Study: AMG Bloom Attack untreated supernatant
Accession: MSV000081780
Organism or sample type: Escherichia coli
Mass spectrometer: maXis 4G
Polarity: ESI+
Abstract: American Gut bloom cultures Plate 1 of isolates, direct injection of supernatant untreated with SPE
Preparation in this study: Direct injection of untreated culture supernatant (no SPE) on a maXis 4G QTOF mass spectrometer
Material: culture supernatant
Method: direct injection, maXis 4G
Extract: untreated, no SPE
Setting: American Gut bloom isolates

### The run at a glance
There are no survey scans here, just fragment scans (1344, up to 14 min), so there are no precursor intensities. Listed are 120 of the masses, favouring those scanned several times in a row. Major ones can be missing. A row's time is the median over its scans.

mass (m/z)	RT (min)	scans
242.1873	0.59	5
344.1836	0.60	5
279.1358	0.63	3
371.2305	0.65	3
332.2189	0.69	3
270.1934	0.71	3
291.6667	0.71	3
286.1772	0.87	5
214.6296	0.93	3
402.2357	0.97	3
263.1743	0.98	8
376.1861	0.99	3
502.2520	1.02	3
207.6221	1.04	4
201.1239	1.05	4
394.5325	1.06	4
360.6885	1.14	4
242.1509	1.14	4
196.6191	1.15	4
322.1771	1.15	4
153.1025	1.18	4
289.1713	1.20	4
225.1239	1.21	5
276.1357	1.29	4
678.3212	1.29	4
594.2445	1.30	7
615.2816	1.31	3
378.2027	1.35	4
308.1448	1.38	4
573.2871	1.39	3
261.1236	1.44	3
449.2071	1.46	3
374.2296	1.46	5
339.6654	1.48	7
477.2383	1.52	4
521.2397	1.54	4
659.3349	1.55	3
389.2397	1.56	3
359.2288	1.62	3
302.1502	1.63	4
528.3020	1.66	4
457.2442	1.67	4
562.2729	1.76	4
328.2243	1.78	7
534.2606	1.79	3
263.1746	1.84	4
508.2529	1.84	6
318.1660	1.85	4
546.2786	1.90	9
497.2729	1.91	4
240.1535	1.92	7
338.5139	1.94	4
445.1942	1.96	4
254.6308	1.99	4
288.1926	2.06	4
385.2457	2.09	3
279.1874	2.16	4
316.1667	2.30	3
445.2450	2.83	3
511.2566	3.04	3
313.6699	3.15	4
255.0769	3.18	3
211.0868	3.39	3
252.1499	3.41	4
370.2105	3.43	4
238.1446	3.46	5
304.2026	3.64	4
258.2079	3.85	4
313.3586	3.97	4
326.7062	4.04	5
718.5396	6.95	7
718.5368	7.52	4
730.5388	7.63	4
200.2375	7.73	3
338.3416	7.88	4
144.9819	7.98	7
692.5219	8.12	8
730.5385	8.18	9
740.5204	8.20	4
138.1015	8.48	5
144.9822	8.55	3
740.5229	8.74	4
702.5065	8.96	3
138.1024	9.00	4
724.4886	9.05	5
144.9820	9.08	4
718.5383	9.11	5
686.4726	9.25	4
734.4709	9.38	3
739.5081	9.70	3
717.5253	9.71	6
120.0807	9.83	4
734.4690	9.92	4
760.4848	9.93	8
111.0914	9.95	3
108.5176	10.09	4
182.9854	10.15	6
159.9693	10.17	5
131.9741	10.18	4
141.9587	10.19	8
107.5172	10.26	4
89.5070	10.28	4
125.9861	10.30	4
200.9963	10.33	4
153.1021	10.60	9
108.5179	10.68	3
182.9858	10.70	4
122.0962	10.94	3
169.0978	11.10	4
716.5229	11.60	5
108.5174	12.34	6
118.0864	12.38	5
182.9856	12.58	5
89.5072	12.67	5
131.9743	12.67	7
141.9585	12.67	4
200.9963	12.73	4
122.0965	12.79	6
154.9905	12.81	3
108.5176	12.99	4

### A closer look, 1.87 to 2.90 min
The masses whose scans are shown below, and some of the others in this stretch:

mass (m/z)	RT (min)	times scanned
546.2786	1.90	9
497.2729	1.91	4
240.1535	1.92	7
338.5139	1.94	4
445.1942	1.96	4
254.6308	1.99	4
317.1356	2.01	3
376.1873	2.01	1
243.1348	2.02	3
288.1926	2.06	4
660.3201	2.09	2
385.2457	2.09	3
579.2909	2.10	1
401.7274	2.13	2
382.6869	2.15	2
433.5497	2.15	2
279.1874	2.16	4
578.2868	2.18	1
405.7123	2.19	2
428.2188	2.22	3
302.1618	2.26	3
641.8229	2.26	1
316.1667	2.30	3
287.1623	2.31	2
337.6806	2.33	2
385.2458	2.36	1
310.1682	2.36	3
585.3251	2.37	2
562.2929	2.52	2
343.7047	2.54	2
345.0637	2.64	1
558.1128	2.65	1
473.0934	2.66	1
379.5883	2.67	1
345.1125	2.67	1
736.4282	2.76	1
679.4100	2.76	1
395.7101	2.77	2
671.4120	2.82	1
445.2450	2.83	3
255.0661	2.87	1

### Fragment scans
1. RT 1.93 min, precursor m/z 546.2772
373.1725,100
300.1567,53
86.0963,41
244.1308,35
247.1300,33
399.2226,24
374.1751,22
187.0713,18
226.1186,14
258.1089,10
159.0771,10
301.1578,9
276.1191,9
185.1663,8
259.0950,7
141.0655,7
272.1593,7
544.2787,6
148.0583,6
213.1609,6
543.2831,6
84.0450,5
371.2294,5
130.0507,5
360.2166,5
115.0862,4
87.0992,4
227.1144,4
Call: Ion C23H40N5O10+, likely [M+H]+ of C23H39N5O10; structure open. (p = 0.95).
Assigned peaks: 373.1725: C15H25N4O7+; 360.2166: C21H30NO4+; 300.1567: C13H22N3O5+; 276.1191: C10H18N3O6+; 272.1593: C12H22N3O4+; 258.1089: C10H16N3O5+; 247.1300: C10H19N2O5+; 226.1186: C10H16N3O3+; 213.1609: C11H21N2O2+; 187.0713: C7H11N2O4+; 159.0771: C6H11N2O3+; 141.0655: C6H9N2O2+; 130.0507: C5H8NO3+; 115.0862: C5H11N2O+; 86.0963: C5H12N+; 84.0450: C4H6NO+

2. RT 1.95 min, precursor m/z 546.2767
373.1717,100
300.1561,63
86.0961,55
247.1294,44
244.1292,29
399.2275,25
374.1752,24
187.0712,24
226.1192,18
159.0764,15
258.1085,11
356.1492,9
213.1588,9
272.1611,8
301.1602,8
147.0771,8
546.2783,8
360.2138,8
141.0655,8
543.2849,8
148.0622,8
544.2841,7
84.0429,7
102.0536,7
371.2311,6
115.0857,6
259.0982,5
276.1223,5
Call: Ion C23H40N5O10+, likely [M+H]+ of C23H39N5O10; structure open. (p = 0.95).
Assigned peaks: 546.2783: precursor; 373.1717: C15H25N4O7+; 360.2138: C16H30N3O6+; 356.1492: C20H22NO5+; 300.1561: C13H22N3O5+; 276.1223: C15H18NO4+; 272.1611: C12H22N3O4+; 258.1085: C10H16N3O5+; 247.1294: C10H19N2O5+; 244.1292: C10H18N3O4+; 226.1192: C10H16N3O3+; 187.0712: C7H11N2O4+; 159.0764: C6H11N2O3+; 148.0622: C6H6N5+; 147.0771: C5H11N2O3+; 141.0655: C6H9N2O2+; 86.0961: C5H12N+

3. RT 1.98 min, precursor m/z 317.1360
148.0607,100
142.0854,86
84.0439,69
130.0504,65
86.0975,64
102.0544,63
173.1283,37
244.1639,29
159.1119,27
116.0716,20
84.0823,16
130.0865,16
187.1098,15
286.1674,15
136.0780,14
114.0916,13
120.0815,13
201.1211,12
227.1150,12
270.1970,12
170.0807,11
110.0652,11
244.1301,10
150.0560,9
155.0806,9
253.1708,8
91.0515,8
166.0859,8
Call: Ion C13H21N2O7+, likely [M+H]+ of C13H20N2O7; structure open. (p = 0.91).
Assigned peaks: 227.1150: C11H17NO4+•; 173.1283: C8H17N2O2+; 170.0807: C8H12NO3+; 166.0859: C9H12NO2+; 159.1119: C7H15N2O2+; 155.0806: C7H11N2O2+; 150.0560: C8H8NO2+; 148.0607: C5H10NO4+; 142.0854: C7H12NO2+; 130.0865: C6H12NO2+; 130.0504: C5H8NO3+; 120.0815: C8H10N+; 116.0716: C5H10NO2+; 114.0916: C6H12NO+; 102.0544: C4H8NO2+; 86.0975: C5H12N+; 84.0439: C4H6NO+

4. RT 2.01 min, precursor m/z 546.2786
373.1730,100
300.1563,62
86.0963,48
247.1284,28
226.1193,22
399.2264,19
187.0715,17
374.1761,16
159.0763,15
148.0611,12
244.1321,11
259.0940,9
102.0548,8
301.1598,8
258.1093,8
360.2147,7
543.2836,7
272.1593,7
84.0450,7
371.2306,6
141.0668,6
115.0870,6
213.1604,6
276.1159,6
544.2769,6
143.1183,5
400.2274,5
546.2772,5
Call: Ion C23H40N5O10+, likely [M+H]+ of C23H39N5O10; structure open. (p = 0.95).
Assigned peaks: 546.2772: precursor; 373.1730: C15H25N4O7+; 300.1563: C13H22N3O5+; 276.1159: C5H18N5O8+; 272.1593: C12H22N3O4+; 259.0940: C10H15N2O6+; 258.1093: C10H16N3O5+; 247.1284: C10H19N2O5+; 226.1193: C10H16N3O3+; 213.1604: C11H21N2O2+; 187.0715: C7H11N2O4+; 159.0763: C6H11N2O3+; 143.1183: C7H15N2O+; 141.0668: C6H9N2O2+; 115.0870: C5H11N2O+; 102.0548: C4H8NO2+; 86.0963: C5H12N+; 84.0450: C4H6NO+

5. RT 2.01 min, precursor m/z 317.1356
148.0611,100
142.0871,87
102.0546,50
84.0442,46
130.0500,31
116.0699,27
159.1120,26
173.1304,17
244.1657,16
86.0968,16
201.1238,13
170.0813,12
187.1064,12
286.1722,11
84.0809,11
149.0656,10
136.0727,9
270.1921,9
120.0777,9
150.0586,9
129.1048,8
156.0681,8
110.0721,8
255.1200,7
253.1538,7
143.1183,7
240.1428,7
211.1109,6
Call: Ion C13H21N2O7+, likely [M+H]+ of C13H20N2O7; structure open. (p = 0.91). Likely class: Carboxylic acids and derivatives.
Assigned peaks: 201.1238: C9H17N2O3+; 170.0813: C8H12NO3+; 159.1120: C7H15N2O2+; 148.0611: C5H10NO4+; 143.1183: C7H15N2O+; 142.0871: C7H12NO2+; 130.0500: C5H8NO3+; 116.0699: C5H10NO2+; 102.0546: C4H8NO2+; 86.0968: C5H12N+; 84.0809: C5H10N+; 84.0442: C4H6NO+

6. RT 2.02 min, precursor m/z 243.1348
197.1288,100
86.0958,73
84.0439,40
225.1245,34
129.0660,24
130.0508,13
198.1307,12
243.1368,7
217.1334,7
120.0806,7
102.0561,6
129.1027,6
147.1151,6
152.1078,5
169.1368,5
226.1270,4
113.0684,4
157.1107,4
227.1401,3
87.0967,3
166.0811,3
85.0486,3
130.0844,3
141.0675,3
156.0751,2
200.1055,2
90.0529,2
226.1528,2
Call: Ion C11H19N2O4+, likely [M+H]+ of C11H18N2O4; structure open. (p = 0.81).
Assigned peaks: 243.1368: precursor; 225.1245: C11H17N2O3+ (loss of H2O); 197.1288: C10H17N2O2+ (loss of CH2O2); 152.1078: C9H14NO+ (loss of C2H5NO3); 130.0508: C5H8NO3+; 129.1027: C6H13N2O+; 129.0660: C5H9N2O2+; 120.0806: C8H10N+; 86.0958: C5H12N+; 84.0439: C4H6NO+
Structure candidates for C11H18N2O4 [M+H]+, most likely first: 3-(5-butan-2-yl-3,6-dioxopiperazin-2-yl)propanoic acid, CCC(C)C1NC(=O)C(CCC(=O)O)NC1=O, p=0.07; PyroglutamylIsoleucine, CCC(C)C(NC(=O)C1CCC(=O)N1)C(=O)O, p=0.06; Pyroglutamylleucine, CC(C)CC(NC(=O)C1CCC(=O)N1)C(=O)O, p=0.05; none of these, p=0.82

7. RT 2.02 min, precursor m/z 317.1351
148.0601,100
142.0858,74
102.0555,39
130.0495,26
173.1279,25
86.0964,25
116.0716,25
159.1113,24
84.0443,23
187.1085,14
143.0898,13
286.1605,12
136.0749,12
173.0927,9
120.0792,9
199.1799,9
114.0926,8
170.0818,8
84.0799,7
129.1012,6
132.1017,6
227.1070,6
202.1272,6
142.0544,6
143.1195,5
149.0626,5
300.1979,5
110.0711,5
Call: Ion C13H21N2O7+, likely [M+H]+ of C13H20N2O7; structure open. (p = 0.92).
Assigned peaks: 187.1085: C8H15N2O3+; 173.1279: C8H17N2O2+; 173.0927: C7H13N2O3+; 170.0818: C8H12NO3+; 148.0601: C5H10NO4+; 142.0858: C7H12NO2+; 136.0749: C8H10NO+; 132.1017: C6H14NO2+; 130.0495: C5H8NO3+; 116.0716: C5H10NO2+; 102.0555: C4H8NO2+; 86.0964: C5H12N+; 84.0799: C5H10N+; 84.0443: C4H6NO+

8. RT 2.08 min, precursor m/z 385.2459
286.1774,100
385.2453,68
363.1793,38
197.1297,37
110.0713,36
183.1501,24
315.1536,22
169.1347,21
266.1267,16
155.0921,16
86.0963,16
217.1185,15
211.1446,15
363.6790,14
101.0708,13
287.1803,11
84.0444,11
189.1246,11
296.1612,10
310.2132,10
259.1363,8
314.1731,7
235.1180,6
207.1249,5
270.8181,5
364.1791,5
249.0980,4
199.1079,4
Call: Ion C18H33N4O5+, likely [M+H]+ of C18H32N4O5; structure open. (p = 0.96).
Assigned peaks: 385.2453: precursor; 314.1731: C14H24N3O5+ (loss of C4H9N); 310.2132: C16H28N3O3+ (loss of C2H5NO2); 296.1612: C14H22N3O4+ (loss of C4H11NO); 286.1774: C13H24N3O4+ (loss of C5H9NO); 266.1267: C13H18N2O4+•; 217.1185: C9H17N2O4+; 211.1446: C11H19N2O2+; 207.1249: C10H15N4O+; 199.1079: C9H15N2O3+; 197.1297: C10H17N2O2+; 189.1246: C8H17N2O3+; 183.1501: C10H19N2O+; 169.1347: C9H17N2O+; 155.0921: C6H11N4O+; 110.0713: C5H8N3+; 101.0708: C4H9N2O+; 86.0963: C5H12N+; 84.0444: C4H6NO+
Structure candidates for C18H32N4O5 [M+H]+, most likely first: CC(C)CC(NC(=O)C1CCCN1C(=O)C(N)C(C)C)C(=O)NCC(=O)O (in silico), p=0.15; CCC(C)C(NC(=O)C1CCCN1C(=O)C(N)C(C)C)C(=O)NCC(=O)O (in silico), p=0.04; none of these, p=0.81

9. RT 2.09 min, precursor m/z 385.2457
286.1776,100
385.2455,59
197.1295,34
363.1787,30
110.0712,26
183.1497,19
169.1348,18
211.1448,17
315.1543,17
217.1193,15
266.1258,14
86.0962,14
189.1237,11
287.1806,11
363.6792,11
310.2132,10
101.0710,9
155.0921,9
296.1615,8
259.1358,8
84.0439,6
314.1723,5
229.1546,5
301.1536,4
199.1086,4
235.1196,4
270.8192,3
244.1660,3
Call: Ion C18H33N4O5+, likely [M+H]+ of C18H32N4O5; structure open. (p = 0.97).
Assigned peaks: 385.2455: precursor; 314.1723: C14H24N3O5+ (loss of C4H9N); 310.2132: C16H28N3O3+ (loss of C2H5NO2); 296.1615: C14H22N3O4+ (loss of C4H11NO); 266.1258: C13H18N2O4+•; 229.1546: C11H21N2O3+; 217.1193: C9H17N2O4+; 211.1448: C11H19N2O2+; 197.1295: C10H17N2O2+; 189.1237: C8H17N2O3+; 183.1497: C10H19N2O+; 169.1348: C9H17N2O+; 155.0921: C6H11N4O+; 110.0712: C5H8N3+; 101.0710: C4H9N2O+; 86.0962: C5H12N+; 84.0439: C4H6NO+
Structure candidates for C18H32N4O5 [M+H]+, most likely first: CC(C)CC(NC(=O)C1CCCN1C(=O)C(N)C(C)C)C(=O)NCC(=O)O (in silico), p=0.15; CCC(C)C(NC(=O)C1CCCN1C(=O)C(N)C(C)C)C(=O)NCC(=O)O (in silico), p=0.04; none of these, p=0.81

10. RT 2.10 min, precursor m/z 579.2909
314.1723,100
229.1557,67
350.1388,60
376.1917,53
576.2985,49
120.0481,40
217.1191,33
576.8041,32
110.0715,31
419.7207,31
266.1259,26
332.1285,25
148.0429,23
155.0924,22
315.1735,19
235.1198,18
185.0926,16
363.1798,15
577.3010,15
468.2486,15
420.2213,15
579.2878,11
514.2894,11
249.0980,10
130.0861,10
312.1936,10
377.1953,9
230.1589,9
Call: Ion C24H44N5O9S+, likely [M+H]+ of C24H43N5O9S; structure open. What was isolated is the M+1 isotope of that ion. (p = 0.71)

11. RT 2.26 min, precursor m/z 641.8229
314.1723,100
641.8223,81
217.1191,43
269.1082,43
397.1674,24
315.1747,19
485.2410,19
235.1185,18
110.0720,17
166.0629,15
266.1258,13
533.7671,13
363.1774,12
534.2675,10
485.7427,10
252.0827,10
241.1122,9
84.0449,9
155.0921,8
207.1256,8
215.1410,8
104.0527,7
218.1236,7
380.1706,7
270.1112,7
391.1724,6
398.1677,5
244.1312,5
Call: Fragments with one fitting formula: 155.0921 C6H11N4O+, 84.0449 C4H6NO+.

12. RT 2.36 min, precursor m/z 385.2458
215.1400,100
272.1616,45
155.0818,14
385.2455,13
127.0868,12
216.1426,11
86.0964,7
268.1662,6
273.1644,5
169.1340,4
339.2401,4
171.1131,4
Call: Ion C18H33N4O5+, likely [M+H]+ of C18H32N4O5; structure open. (p = 0.99).
Assigned peaks: 385.2455: precursor; 272.1616: C12H22N3O4+; 268.1662: C13H22N3O3+; 215.1400: C10H19N2O3+; 169.1340: C9H17N2O+; 155.0818: C7H11N2O2+; 127.0868: C6H11N2O+; 86.0964: C5H12N+
Structure candidates for C18H32N4O5 [M+H]+, most likely first: CCC(C)C(N)C(=O)NCC(=O)N1CCCC1C(=O)NC(C(=O)O)C(C)C (in silico), p=0.11; CC(C)CC(N)C(=O)NCC(=O)N1CCCC1C(=O)NC(C(=O)O)C(C)C (in silico), p=0.11; none of these, p=0.78

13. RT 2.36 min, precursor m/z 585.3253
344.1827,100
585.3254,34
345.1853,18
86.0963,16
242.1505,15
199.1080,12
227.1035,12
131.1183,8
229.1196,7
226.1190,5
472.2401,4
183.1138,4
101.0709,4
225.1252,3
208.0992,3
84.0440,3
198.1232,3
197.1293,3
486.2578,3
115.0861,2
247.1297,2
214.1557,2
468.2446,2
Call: Ion C26H45N6O9+, likely [M+H]+ of C26H44N6O9; structure open. (p = 0.94). Likely class: Carboxylic acids and derivatives.
Assigned peaks: 585.3254: precursor; 472.2401: C20H34N5O8+; 344.1827: C15H26N3O6+; 242.1505: C11H20N3O3+; 226.1190: C10H16N3O3+; 199.1080: C9H15N2O3+; 131.1183: C6H15N2O+; 86.0963: C5H12N+
Structure candidates for C26H44N6O9 [M+H]+, most likely first: CC(C)CC(N)C(=O)NC(CCC(N)=O)C(=O)N1CCCC1C(=O)NC(CCC(=O)O)C(=O)NC(C(=O)O)C(C)C (in silico), p=0.11; CCC(C)C(N)C(=O)NC(CCC(N)=O)C(=O)N1CCCC1C(=O)NC(CCC(=O)O)C(=O)NC(C(=O)O)C(C)C (in silico), p=0.07; none of these, p=0.82

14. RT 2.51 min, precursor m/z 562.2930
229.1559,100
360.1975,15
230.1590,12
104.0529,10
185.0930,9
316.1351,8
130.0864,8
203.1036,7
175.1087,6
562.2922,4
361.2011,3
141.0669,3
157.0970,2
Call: Ion C24H44N5O8S+, likely [M+H]+ of C24H43N5O8S; structure open. (p = 0.91).
Assigned peaks: 562.2922: precursor; 229.1559: C11H21N2O3+; 203.1036: C8H15N2O4+; 185.0930: C8H13N2O3+; 175.1087: C7H15N2O3+; 130.0864: C6H12NO2+; 104.0529: C4H10NS+

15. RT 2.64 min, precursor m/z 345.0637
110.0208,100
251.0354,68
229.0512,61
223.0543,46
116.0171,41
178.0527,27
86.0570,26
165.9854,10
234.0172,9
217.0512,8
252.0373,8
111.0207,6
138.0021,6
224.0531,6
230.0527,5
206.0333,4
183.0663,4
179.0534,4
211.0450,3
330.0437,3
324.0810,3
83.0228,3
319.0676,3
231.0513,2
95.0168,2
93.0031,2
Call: Formula candidates: C13H12F3N4O2S+, score 0.08.

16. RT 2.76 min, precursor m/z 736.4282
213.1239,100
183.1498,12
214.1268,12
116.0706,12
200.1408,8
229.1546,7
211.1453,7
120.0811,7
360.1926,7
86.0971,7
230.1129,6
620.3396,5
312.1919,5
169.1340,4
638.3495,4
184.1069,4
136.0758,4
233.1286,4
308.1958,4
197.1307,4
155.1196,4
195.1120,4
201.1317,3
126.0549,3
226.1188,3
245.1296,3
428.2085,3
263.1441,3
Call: Fragments with one fitting formula: 120.0811 C8H10N+, 116.0706 C5H10NO2+, 86.0971 C5H12N+.

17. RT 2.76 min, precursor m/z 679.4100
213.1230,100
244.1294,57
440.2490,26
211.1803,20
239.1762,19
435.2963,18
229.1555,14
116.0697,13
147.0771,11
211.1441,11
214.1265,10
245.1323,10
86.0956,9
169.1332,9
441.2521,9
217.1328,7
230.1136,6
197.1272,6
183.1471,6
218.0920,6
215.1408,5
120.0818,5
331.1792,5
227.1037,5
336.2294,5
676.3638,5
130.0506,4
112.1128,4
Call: Fragments with one fitting formula: 120.0818 C8H10N+, 116.0697 C5H10NO2+, 86.0956 C5H12N+.

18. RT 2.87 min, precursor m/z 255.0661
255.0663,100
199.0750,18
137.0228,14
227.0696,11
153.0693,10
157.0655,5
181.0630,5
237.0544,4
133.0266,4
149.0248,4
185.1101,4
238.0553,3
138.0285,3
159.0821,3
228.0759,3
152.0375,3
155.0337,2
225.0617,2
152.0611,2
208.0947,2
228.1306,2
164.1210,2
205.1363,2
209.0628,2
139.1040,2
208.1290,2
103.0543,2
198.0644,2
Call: Ion formula C15H11O4+; adduct and structure open. (p = 1.00).
Assigned peaks: 255.0663: precursor; 237.0544: C15H9O3+ (loss of H2O); 227.0696: C14H11O3+ (loss of CO); 199.0750: C13H11O2+ (loss of C2O2); 157.0655: C11H9O+ (loss of C4H2O3); 155.0337: C7H7O4+; 153.0693: C12H9+; 152.0611: C12H8+•; 137.0228: C7H5O3+; 103.0543: C8H7+
Structure candidates for C15H10O4 [M+H]+, most likely first: Hispidol, O=C1C(=Cc2ccc(O)cc2)Oc2cc(O)ccc21, p=0.10; Daidzein, O=c1c(-c2ccc(O)cc2)coc2cc(O)ccc12, p=0.09; none of these, p=0.81

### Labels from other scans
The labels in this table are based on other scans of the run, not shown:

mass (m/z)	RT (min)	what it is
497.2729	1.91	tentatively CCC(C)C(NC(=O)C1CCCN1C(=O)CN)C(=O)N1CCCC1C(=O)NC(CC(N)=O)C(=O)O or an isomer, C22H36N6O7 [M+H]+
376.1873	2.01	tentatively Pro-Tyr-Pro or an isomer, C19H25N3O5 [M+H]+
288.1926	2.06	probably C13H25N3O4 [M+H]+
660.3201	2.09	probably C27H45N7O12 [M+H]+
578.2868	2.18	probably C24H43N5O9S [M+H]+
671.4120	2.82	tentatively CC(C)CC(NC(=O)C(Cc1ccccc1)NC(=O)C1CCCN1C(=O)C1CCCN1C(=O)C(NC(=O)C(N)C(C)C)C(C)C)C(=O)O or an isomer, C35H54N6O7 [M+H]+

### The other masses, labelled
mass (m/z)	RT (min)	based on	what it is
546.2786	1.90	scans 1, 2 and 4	probably C23H39N5O10 [M+H]+
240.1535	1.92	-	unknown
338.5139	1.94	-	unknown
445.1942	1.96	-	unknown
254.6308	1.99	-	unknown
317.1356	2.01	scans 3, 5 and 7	probably C13H20N2O7 [M+H]+
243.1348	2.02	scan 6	probably C11H18N2O4 [M+H]+
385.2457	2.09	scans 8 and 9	probably C18H32N4O5 [M+H]+
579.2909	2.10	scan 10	perhaps an isotope peak of C24H44N5O9S+
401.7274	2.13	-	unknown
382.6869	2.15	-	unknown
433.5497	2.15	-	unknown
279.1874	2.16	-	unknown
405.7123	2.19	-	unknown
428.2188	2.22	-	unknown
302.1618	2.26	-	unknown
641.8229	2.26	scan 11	unknown
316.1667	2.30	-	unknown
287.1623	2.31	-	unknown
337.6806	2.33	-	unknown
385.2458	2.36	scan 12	probably C18H32N4O5 [M+H]+
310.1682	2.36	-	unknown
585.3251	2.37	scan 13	probably C26H44N6O9 [M+H]+
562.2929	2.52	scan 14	probably C24H43N5O8S [M+H]+
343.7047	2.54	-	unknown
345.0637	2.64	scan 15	unknown
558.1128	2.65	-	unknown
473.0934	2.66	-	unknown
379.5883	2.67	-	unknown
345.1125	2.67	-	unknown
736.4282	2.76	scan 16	unknown
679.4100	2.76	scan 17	unknown
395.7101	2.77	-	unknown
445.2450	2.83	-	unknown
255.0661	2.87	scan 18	C15H11O4+